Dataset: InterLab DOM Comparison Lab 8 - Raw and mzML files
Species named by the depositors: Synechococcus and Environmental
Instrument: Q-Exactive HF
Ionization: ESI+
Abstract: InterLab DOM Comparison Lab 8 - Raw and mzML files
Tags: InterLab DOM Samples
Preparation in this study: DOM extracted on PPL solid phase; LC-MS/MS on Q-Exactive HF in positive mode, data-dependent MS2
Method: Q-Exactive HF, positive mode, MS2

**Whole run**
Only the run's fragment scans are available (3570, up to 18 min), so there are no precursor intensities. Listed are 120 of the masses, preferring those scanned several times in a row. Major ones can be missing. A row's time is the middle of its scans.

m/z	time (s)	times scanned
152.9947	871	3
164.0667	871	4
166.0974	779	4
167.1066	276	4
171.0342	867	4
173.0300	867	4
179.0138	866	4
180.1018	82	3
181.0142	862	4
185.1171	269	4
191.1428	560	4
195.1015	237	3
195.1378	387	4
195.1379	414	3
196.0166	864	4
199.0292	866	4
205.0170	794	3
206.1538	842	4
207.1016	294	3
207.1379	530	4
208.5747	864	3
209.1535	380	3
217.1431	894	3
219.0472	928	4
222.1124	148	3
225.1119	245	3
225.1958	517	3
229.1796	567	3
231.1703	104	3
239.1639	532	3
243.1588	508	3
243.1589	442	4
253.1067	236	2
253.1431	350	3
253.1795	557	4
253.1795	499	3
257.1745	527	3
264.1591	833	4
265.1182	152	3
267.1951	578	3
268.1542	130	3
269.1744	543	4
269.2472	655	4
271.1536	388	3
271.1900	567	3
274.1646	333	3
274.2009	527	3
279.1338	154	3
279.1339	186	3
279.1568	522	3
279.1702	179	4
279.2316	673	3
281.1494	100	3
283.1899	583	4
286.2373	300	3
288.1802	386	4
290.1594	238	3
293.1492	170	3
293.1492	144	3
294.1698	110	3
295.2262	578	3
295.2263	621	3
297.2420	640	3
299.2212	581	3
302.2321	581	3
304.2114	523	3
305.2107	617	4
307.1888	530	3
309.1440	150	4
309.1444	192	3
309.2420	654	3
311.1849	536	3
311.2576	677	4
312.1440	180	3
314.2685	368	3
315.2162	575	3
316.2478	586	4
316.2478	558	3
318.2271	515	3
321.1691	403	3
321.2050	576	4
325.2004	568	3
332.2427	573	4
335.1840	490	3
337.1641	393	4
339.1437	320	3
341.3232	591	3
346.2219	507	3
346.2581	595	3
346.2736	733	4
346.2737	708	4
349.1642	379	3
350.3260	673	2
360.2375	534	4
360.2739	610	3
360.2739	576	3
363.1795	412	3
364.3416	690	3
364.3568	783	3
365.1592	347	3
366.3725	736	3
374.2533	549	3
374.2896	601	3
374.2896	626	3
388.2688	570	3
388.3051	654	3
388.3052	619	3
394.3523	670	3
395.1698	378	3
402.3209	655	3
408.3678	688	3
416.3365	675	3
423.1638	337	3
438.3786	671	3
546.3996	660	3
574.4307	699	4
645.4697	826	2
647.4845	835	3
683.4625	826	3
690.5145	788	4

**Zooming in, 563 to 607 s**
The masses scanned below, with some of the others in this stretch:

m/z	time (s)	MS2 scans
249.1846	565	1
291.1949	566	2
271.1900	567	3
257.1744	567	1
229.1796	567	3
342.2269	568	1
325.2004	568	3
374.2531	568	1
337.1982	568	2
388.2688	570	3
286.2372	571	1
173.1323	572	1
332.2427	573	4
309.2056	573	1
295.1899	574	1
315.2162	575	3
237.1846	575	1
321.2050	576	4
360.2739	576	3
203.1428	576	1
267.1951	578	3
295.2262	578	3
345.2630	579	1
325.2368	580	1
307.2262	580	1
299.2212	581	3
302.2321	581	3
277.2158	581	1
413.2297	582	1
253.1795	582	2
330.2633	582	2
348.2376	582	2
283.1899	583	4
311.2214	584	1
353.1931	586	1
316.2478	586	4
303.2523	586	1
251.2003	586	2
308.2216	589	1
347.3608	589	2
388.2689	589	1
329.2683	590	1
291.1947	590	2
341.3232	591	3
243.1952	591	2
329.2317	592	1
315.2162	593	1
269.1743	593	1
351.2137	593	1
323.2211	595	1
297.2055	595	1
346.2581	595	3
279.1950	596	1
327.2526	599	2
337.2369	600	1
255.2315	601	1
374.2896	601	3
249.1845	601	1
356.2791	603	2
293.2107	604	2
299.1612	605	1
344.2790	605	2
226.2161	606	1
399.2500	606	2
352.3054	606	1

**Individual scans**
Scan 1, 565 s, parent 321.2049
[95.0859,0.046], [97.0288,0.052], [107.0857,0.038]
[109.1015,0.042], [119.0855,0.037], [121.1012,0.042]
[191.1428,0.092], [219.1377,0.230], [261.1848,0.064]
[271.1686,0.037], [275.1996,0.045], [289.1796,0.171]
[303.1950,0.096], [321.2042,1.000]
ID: Losses from the precursor: H2O to 303.1950, CH4O to 289.1796, CH2O2 to 275.1996, C2H4O2 to 261.1848. Formula candidates: C19H29O4+ 0.87. Assuming C19H29O4+: fragments: 303.1950 C19H27O3+, 289.1796 C18H25O3+, 261.1848 C17H25O2+, 219.1377 C14H19O2+, 191.1428 C13H19O+, 121.1012 C9H13+, 119.0855 C9H11+, 109.1015 C8H13+, 107.0857 C8H11+, 97.0288 C5H5O2+, 95.0859 C7H11+. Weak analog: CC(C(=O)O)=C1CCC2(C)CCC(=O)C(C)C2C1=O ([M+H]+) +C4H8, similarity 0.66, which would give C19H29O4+.

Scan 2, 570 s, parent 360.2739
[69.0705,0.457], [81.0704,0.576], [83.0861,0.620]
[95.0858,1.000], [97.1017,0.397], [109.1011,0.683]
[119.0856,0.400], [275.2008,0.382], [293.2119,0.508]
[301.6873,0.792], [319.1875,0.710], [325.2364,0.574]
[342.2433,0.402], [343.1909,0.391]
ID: C19H38NO5+; most likely C19H34O5 as [M+NH4]+. No structure assigned. Estimated probability 0.77.
Peak assignments:
  69.0705 C5H9+
  81.0704 C6H9+
  83.0861 C6H11+
  95.0858 C7H11+
  97.1017 C7H13+
  109.1011 C8H13+
  119.0856 C9H11+
  275.2008 C18H27O2+
  293.2119 C18H29O3+

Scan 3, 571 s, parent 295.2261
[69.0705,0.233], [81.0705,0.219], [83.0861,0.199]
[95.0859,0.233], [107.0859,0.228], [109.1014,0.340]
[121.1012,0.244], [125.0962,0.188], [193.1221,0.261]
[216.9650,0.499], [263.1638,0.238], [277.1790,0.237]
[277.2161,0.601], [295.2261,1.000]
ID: C18H31O3+; most likely C18H30O3 as [M+H]+. No structure assigned. Estimated probability 0.84.
Peak assignments:
  69.0705 C5H9+
  81.0705 C6H9+
  83.0861 C6H11+
  95.0859 C7H11+
  107.0859 C8H11+
  109.1014 C8H13+
  121.1012 C9H13+
  125.0962 C8H13O+
  193.1221 C12H17O2+
  277.2161 C18H29O2+ loss of H2O
  295.2261 C18H31O3+ (precursor)

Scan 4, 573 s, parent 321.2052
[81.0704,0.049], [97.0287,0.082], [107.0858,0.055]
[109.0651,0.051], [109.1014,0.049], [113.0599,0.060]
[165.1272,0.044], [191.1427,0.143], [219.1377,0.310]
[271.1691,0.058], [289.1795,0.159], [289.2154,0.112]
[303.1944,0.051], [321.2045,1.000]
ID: Losses from the precursor: H2O to 303.1944, CH4O to 289.1795. By mass alone: 165.1272 C11H17O+, 113.0599 C6H9O2+, 109.1014 C8H13+, 109.0651 C7H9O+, 107.0858 C8H11+, 97.0287 C5H5O2+, 81.0704 C6H9+.

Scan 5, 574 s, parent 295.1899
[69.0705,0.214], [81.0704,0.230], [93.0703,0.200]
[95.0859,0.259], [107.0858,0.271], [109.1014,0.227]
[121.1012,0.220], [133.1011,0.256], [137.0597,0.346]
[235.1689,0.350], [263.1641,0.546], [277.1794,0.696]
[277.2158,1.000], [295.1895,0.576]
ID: The ion is C17H27O4+. Estimated probability 0.98.
Peak assignments:
  69.0705 C5H9+
  81.0704 C6H9+
  93.0703 C7H9+
  95.0859 C7H11+
  107.0858 C8H11+
  109.1014 C8H13+
  121.1012 C9H13+
  133.1011 C10H13+
  137.0597 C8H9O2+
  235.1689 C15H23O2+ loss of C2H4O2
  263.1641 C16H23O3+ loss of CH4O
  277.1794 C17H25O3+ loss of H2O
  295.1895 C17H27O4+ (precursor)

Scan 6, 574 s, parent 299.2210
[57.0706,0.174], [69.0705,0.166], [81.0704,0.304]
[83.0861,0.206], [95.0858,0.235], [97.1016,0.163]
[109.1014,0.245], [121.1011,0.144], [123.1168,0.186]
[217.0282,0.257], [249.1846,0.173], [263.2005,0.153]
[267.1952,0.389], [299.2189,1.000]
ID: Losses from the precursor: CH4O to 267.1952, 2 H2O to 263.2005. By mass alone: 123.1168 C9H15+, 121.1011 C9H13+, 109.1014 C8H13+, 97.1016 C7H13+, 95.0858 C7H11+, 83.0861 C6H11+, 81.0704 C6H9+.

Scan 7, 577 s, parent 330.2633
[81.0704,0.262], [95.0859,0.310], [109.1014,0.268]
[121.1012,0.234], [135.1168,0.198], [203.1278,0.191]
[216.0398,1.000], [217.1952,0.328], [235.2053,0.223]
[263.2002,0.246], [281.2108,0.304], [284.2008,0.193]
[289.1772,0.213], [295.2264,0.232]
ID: C18H36NO4+; most likely C18H32O4 as [M+NH4]+. No structure assigned. Estimated probability 0.96.
Peak assignments:
  81.0704 C6H9+
  95.0859 C7H11+
  109.1014 C8H13+
  121.1012 C9H13+
  135.1168 C10H15+
  203.1278 C10H19O4+
  217.1952 C16H25+
  235.2053 C16H27O+
  263.2002 C17H27O2+
  281.2108 C17H29O3+
  295.2264 C18H31O3+ loss of H2O + NH3

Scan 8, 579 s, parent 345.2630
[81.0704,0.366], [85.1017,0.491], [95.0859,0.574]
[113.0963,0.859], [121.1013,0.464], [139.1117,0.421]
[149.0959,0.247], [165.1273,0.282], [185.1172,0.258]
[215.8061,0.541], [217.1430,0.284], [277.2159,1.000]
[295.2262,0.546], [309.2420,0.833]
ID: Tentatively the lipid FA 18:1;O3 methyl ester (C19H36O5, [M+H]+). Estimated probability 0.53.
Peak assignments:
  81.0704 C6H9+
  85.1017 C6H13+
  95.0859 C7H11+
  113.0963 C7H13O+
  121.1013 C9H13+
  139.1117 C9H15O+
  149.0959 C10H13O+
  165.1273 C11H17O+
  185.1172 C10H17O3+
  217.1430 C11H21O4+
  277.2159 C18H29O2+
  295.2262 C18H31O3+
  309.2420 C19H33O3+ loss of 2 H2O

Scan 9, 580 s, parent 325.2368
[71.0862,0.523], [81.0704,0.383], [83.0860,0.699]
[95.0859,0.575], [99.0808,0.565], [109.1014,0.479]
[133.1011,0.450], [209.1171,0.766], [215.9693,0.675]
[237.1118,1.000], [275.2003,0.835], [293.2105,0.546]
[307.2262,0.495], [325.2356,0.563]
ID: Appears at about the same time as scan 2, and together they fit one molecule, C19H34O5, as [M+NH4]+ there and [M+H-H2O]+ here. Going by this scan only: Losses from the precursor: H2O to 307.2262, CH4O to 293.2105. By mass alone: 133.1011 C10H13+, 109.1014 C8H13+, 99.0808 C6H11O+, 95.0859 C7H11+, 83.0860 C6H11+, 81.0704 C6H9+.

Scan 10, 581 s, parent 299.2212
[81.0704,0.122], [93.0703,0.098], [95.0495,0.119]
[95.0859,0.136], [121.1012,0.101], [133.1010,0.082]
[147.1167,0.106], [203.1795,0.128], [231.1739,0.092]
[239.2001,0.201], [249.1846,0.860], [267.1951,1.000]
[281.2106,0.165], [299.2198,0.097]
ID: C17H31O4+; most likely C17H30O4 as [M+H]+. No structure assigned. Estimated probability 0.96.
Peak assignments:
  81.0704 C6H9+
  93.0703 C7H9+
  95.0495 C6H7O+
  95.0859 C7H11+
  121.1012 C9H13+
  133.1010 C10H13+
  147.1167 C11H15+
  203.1795 C15H23+
  231.1739 C16H23O+
  239.2001 C15H27O2+ loss of C2H4O2
  249.1846 C16H25O2+
  267.1951 C16H27O3+ loss of CH4O
  281.2106 C17H29O3+ loss of H2O
  299.2198 C17H31O4+ (precursor)

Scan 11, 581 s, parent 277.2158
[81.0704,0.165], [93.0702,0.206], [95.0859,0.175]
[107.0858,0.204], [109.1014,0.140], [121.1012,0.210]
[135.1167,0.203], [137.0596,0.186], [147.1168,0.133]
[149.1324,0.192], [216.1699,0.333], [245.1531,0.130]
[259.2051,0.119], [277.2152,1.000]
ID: Appears at about the same time as scan 3, and together they fit one molecule, C18H30O3, as [M+H]+ there and [M+H-H2O]+ here. The ion is then C18H29O2+.
Peak assignments:
  81.0704 C6H9+
  93.0702 C7H9+
  95.0859 C7H11+
  107.0858 C8H11+
  109.1014 C8H13+
  121.1012 C9H13+
  135.1167 C10H15+
  137.0596 C8H9O2+
  147.1168 C11H15+
  149.1324 C11H17+
  259.2051 C18H27O+ loss of H2O
  277.2152 C18H29O2+ (precursor)

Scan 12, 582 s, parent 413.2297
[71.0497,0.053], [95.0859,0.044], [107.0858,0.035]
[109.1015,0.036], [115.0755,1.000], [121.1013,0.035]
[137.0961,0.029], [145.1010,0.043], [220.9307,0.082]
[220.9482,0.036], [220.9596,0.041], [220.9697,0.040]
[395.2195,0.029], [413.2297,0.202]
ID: Formula candidates: C18H38O8P+ 0.78; C23H34NaO5+ 0.10. The first would be C18H37O8P as [M+H]+. Assuming C18H38O8P+: fragment formulas: 145.1010 C11H13+, 115.0755 C6H11O2+, 95.0859 C7H11+, 71.0497 C4H7O+.

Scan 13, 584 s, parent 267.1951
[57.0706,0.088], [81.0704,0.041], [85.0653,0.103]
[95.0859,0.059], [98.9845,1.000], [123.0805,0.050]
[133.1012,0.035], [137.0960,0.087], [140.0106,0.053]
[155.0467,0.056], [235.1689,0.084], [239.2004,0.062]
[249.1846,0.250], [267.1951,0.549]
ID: The ion is C16H27O3+. Possibly formed in the source. Much of the strong signal is not assigned to this ion.

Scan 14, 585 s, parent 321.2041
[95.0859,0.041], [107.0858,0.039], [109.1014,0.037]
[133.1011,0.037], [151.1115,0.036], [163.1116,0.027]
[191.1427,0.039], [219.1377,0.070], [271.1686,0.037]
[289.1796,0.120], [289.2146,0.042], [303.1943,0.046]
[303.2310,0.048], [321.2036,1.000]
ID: Tentative composition C17H30NaO4+. This ion alone may not settle the call. Estimated probability 0.51.
Peak assignments:
  95.0859 C7H11+
  107.0858 C8H11+
  109.1014 C8H13+
  133.1011 C10H13+
  151.1115 C10H15O+
  163.1116 C11H15O+
  191.1427 C13H19O+
  219.1377 C14H19O2+
  303.1943 C17H28NaO3+ loss of H2O
  321.2036 C17H30NaO4+ (precursor)

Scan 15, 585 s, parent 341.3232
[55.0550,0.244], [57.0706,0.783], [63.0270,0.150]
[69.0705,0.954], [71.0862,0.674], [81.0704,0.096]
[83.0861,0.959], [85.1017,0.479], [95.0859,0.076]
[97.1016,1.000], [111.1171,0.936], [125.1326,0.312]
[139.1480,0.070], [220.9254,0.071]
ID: Tentative composition C22H45S+. Estimated probability 0.63.
Ranked candidates:
  1-ethylsulfanyl-3,7,11,15-tetramethylhexadec-2-ene, CCSCC=C(C)CCCC(C)CCCC(C)CCCC(C)C as [M+H]+ 21%
  CC(=CC[S+](C)C)CCCC(C)CCCC(C)CCCC(C)C as [M]+ 7%
  other 72%
Peak assignments:
  55.0550 C4H7+
  57.0706 C4H9+
  63.0270 C2H7S+
  69.0705 C5H9+
  71.0862 C5H11+
  81.0704 C6H9+
  83.0861 C6H11+
  85.1017 C6H13+
  95.0859 C7H11+
  97.1016 C7H13+
  111.1171 C8H15+
  125.1326 C9H17+
  139.1480 C10H19+

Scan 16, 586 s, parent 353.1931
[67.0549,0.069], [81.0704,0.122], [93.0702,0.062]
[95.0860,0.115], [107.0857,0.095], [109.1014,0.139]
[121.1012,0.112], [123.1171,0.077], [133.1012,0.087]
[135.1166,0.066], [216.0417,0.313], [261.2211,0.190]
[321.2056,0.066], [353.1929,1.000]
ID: Tentative composition C17H30NaO6+. This ion alone may not settle the call. Estimated probability 0.87.
Peak assignments:
  67.0549 C5H7+
  81.0704 C6H9+
  93.0702 C7H9+
  95.0860 C7H11+
  107.0857 C8H11+
  109.1014 C8H13+
  121.1012 C9H13+
  123.1171 C9H15+
  133.1012 C10H13+
  135.1166 C10H15+
  353.1929 C17H30NaO6+ (precursor)

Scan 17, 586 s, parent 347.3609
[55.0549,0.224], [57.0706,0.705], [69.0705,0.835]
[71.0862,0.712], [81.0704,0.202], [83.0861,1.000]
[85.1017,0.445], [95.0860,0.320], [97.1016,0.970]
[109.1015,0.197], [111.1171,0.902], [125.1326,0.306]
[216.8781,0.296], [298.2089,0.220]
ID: By mass alone: 125.1326 C9H17+, 111.1171 C8H15+, 109.1015 C8H13+, 97.1016 C7H13+, 95.0860 C7H11+, 85.1017 C6H13+, 83.0861 C6H11+, 81.0704 C6H9+.

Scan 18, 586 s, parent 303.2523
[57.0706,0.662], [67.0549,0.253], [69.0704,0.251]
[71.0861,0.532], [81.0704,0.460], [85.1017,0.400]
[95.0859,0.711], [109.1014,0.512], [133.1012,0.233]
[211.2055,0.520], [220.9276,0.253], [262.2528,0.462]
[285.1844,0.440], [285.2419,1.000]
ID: Likely the lipid MG 14:0 (C17H34O4, [M+H]+). Estimated probability 0.82.
Peak assignments:
  57.0706 C4H9+
  67.0549 C5H7+
  69.0704 C5H9+
  71.0861 C5H11+
  81.0704 C6H9+
  85.1017 C6H13+
  95.0859 C7H11+
  109.1014 C8H13+
  133.1012 C10H13+
  211.2055 C14H27O+ loss of C3H8O3
  285.2419 C17H33O3+ loss of H2O

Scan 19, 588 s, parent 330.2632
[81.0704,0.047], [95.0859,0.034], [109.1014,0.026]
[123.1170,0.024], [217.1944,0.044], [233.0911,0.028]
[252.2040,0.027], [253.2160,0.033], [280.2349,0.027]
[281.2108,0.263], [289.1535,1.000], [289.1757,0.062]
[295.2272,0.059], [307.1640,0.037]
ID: Tentative composition C18H36NO4+. Much of the strong signal is not assigned to this ion.

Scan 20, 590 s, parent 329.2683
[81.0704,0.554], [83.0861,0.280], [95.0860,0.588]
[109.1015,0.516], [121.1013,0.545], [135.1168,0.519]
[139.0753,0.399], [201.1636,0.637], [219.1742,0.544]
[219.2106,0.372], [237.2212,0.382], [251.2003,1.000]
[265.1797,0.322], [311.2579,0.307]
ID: C19H37O4+; most likely C19H36O4 as [M+H]+. No structure assigned. Estimated probability 0.98.
Peak assignments:
  81.0704 C6H9+
  83.0861 C6H11+
  95.0860 C7H11+
  109.1015 C8H13+
  121.1013 C9H13+
  135.1168 C10H15+
  139.0753 C8H11O2+
  219.2106 C16H27+
  237.2212 C16H29O+ loss of C3H8O3
  251.2003 C16H27O2+
  311.2579 C19H35O3+ loss of H2O

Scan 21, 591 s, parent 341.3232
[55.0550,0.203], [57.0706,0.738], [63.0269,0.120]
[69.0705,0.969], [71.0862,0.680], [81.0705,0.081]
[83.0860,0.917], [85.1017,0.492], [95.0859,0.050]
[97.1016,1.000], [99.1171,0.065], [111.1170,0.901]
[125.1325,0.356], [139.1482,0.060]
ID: Tentative composition C22H45S+. Estimated probability 0.63.
Ranked candidates:
  1-ethylsulfanyl-3,7,11,15-tetramethylhexadec-2-ene, CCSCC=C(C)CCCC(C)CCCC(C)CCCC(C)C as [M+H]+ 21%
  CC(=CC[S+](C)C)CCCC(C)CCCC(C)CCCC(C)C as [M]+ 7%
  other 72%
Peak assignments:
  55.0550 C4H7+
  57.0706 C4H9+
  63.0269 C2H7S+
  69.0705 C5H9+
  71.0862 C5H11+
  81.0705 C6H9+
  83.0860 C6H11+
  85.1017 C6H13+
  95.0859 C7H11+
  97.1016 C7H13+
  99.1171 C7H15+
  111.1170 C8H15+
  125.1325 C9H17+
  139.1482 C10H19+

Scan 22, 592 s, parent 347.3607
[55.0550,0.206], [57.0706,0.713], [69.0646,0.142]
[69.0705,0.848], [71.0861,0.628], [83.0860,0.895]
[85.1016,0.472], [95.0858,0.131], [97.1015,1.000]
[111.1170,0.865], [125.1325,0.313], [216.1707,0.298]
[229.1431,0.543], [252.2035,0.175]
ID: By mass alone: 125.1325 C9H17+, 111.1170 C8H15+, 97.1015 C7H13+, 95.0858 C7H11+, 85.1016 C6H13+, 83.0860 C6H11+.

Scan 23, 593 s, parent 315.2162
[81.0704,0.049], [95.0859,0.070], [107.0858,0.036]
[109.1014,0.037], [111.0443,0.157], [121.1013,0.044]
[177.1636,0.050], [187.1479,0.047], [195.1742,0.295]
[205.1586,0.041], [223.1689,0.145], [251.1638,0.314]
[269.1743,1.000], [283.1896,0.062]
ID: C17H31O5+; most likely C17H30O5 as [M+H]+. No structure assigned. Estimated probability 0.87.
Peak assignments:
  81.0704 C6H9+
  95.0859 C7H11+
  111.0443 C6H7O2+
  121.1013 C9H13+
  177.1636 C13H21+
  187.1479 C14H19+
  195.1742 C13H23O+
  205.1586 C14H21O+
  223.1689 C14H23O2+ loss of C3H8O3
  251.1638 C15H23O3+
  269.1743 C15H25O4+ loss of C2H6O

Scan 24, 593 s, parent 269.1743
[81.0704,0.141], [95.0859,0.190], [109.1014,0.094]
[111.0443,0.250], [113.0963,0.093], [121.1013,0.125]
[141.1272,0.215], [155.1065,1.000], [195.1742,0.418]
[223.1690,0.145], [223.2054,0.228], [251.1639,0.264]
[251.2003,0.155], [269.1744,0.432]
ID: The ion is C15H25O4+. Estimated probability 0.99.
Peak assignments:
  81.0704 C6H9+
  95.0859 C7H11+
  109.1014 C8H13+
  111.0443 C6H7O2+
  113.0963 C7H13O+
  121.1013 C9H13+
  141.1272 C9H17O+
  155.1065 C9H15O2+
  195.1742 C13H23O+ loss of C2H2O3
  223.1690 C14H23O2+ loss of CH2O2
  251.1639 C15H23O3+ loss of H2O
  269.1744 C15H25O4+ (precursor)

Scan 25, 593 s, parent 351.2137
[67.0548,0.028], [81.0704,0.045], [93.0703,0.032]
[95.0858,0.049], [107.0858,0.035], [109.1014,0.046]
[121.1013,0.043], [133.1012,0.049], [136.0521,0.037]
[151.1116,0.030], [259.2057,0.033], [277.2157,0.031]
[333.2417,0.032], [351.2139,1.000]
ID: C18H32NaO5+; most likely C18H32O5 as [M+Na]+. No structure assigned. Estimated probability 0.78.
Peak assignments:
  67.0548 C5H7+
  81.0704 C6H9+
  93.0703 C7H9+
  95.0858 C7H11+
  107.0858 C8H11+
  109.1014 C8H13+
  121.1013 C9H13+
  133.1012 C10H13+
  136.0521 C8H8O2+•
  151.1116 C10H15O+
  259.2057 C18H27O+
  277.2157 C18H29O2+
  351.2139 C18H32NaO5+ (precursor)

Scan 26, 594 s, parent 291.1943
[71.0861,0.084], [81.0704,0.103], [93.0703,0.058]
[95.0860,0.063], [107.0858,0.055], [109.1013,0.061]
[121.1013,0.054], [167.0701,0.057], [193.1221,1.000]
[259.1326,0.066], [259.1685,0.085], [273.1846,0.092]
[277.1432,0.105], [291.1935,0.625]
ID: Formula candidates: C18H27O3+ 0.83. Assuming C18H27O3+: peaks explained: 273.1846 C18H25O2+, 193.1221 C12H17O2+, 167.0701 C9H11O3+, 121.1013 C9H13+, 109.1013 C8H13+, 107.0858 C8H11+, 95.0860 C7H11+, 93.0703 C7H9+, 81.0704 C6H9+, 71.0861 C5H11+.

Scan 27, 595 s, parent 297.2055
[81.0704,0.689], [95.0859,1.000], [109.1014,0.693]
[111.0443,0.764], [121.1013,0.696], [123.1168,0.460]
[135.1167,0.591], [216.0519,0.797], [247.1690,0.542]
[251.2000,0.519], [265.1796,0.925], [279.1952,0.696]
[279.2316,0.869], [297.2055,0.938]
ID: The ion is C17H29O4+. This scan alone may not settle the call. Estimated probability 0.91.
Peak assignments:
  81.0704 C6H9+
  95.0859 C7H11+
  109.1014 C8H13+
  111.0443 C6H7O2+
  121.1013 C9H13+
  123.1168 C9H15+
  135.1167 C10H15+
  247.1690 C16H23O2+
  251.2000 C16H27O2+ loss of CH2O2
  265.1796 C16H25O3+ loss of CH4O
  279.1952 C17H27O3+ loss of H2O
  297.2055 C17H29O4+ (precursor)

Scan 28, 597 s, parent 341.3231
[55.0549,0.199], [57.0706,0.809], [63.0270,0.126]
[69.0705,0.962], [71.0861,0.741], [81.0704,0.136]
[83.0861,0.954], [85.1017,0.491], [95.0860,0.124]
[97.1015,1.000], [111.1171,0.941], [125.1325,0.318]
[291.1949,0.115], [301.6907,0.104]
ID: Tentative composition C22H45S+. Estimated probability 0.63.
Ranked candidates:
  1-ethylsulfanyl-3,7,11,15-tetramethylhexadec-2-ene, CCSCC=C(C)CCCC(C)CCCC(C)CCCC(C)C as [M+H]+ 21%
  CC(=CC[S+](C)C)CCCC(C)CCCC(C)CCCC(C)C as [M]+ 7%
  other 72%
Peak assignments:
  55.0549 C4H7+
  57.0706 C4H9+
  63.0270 C2H7S+
  69.0705 C5H9+
  71.0861 C5H11+
  81.0704 C6H9+
  83.0861 C6H11+
  85.1017 C6H13+
  95.0860 C7H11+
  97.1015 C7H13+
  111.1171 C8H15+
  125.1325 C9H17+

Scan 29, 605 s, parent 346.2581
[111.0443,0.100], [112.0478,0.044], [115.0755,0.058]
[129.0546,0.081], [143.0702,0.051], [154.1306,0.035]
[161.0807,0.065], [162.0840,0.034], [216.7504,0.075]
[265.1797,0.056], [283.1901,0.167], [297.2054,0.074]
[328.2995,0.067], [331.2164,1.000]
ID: Comes out with scan 25, and the two masses fit one molecule, C18H32O5, as [M+Na]+ there and [M+NH4]+ here. That would make the ion C18H36NO5+.

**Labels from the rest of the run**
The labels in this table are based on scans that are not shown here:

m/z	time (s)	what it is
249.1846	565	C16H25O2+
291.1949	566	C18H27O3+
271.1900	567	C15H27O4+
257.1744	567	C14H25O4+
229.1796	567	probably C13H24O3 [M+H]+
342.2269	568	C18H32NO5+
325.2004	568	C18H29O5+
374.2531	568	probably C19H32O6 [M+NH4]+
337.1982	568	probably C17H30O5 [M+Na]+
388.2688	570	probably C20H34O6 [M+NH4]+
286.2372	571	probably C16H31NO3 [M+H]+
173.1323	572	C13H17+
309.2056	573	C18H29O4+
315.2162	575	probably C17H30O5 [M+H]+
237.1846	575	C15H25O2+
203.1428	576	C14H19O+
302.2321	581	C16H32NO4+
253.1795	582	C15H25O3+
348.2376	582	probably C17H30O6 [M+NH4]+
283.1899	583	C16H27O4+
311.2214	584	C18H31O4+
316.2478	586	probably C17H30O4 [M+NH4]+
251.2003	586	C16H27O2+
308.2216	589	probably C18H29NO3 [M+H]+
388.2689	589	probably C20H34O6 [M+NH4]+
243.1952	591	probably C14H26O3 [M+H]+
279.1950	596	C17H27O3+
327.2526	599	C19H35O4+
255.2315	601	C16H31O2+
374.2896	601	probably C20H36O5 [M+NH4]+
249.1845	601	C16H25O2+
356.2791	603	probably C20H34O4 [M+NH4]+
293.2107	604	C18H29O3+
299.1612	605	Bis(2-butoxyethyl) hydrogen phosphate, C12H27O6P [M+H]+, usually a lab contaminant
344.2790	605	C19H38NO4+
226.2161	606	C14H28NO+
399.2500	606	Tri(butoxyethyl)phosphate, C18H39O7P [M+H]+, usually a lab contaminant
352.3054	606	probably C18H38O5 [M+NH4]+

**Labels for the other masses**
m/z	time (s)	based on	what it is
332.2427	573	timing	probably [M+NH4]+ of the molecule that gives 315.2162 (C17H30O5)
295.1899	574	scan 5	C17H27O4+
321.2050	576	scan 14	tentatively C17H30NaO4+
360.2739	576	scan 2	probably C19H34O5 [M+NH4]+
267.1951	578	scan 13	probably C16H27O3+ (the spectrum may be mixed)
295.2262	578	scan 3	probably C18H30O3 [M+H]+
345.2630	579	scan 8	tentatively FA 18:1;O3 methyl ester, C19H36O5 [M+H]+
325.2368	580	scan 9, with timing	probably [M+H-H2O]+ of the molecule that gives 360.2739 (C19H34O5)
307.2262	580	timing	probably [M+H-2H2O]+ of the molecule that gives 360.2739 (C19H34O5)
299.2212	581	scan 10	probably C17H30O4 [M+H]+
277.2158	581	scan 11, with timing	probably [M+H-H2O]+ of the molecule that gives 295.2262 (C18H30O3)
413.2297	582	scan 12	unknown
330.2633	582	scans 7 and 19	probably C18H32O4 [M+NH4]+
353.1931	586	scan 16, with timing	probably [M+Na]+ of the molecule that gives 348.2376 (C17H30O6)
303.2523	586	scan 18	likely MG 14:0, C17H34O4 [M+H]+
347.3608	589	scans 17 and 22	unknown
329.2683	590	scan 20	probably C19H36O4 [M+H]+
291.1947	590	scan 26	unknown
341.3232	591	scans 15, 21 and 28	tentatively C22H45S+
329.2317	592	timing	probably [M+H]+ of the molecule that gives 346.2581 (C18H32O5)
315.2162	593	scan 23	probably C17H30O5 [M+H]+
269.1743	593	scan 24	C15H25O4+
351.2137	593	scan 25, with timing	probably [M+Na]+ of the molecule that gives 346.2581 (C18H32O5)
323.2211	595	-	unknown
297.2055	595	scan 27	probably C17H29O4+
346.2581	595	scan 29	probably C18H32O5 [M+NH4]+ (the spectrum may be mixed)
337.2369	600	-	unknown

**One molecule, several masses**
- At 575 s, 2 masses probably come from one molecule, C17H30O5: 315.2162 [M+H]+ and 332.2427 [M+NH4]+.
- At 576 s, 3 masses probably come from one molecule, C19H34O5: 360.2739 [M+NH4]+, 325.2368 [M+H-H2O]+ and 307.2262 [M+H-2H2O]+.
- At 578 s, 2 masses probably come from one molecule, C18H30O3: 295.2262 [M+H]+ and 277.2158 [M+H-H2O]+.
- At 582 s, 2 masses probably come from one molecule, C17H30O6: 348.2376 [M+NH4]+ and 353.1931 [M+Na]+.
- At 595 s, 3 masses probably come from one molecule, C18H32O5: 346.2581 [M+NH4]+, 329.2317 [M+H]+ and 351.2137 [M+Na]+.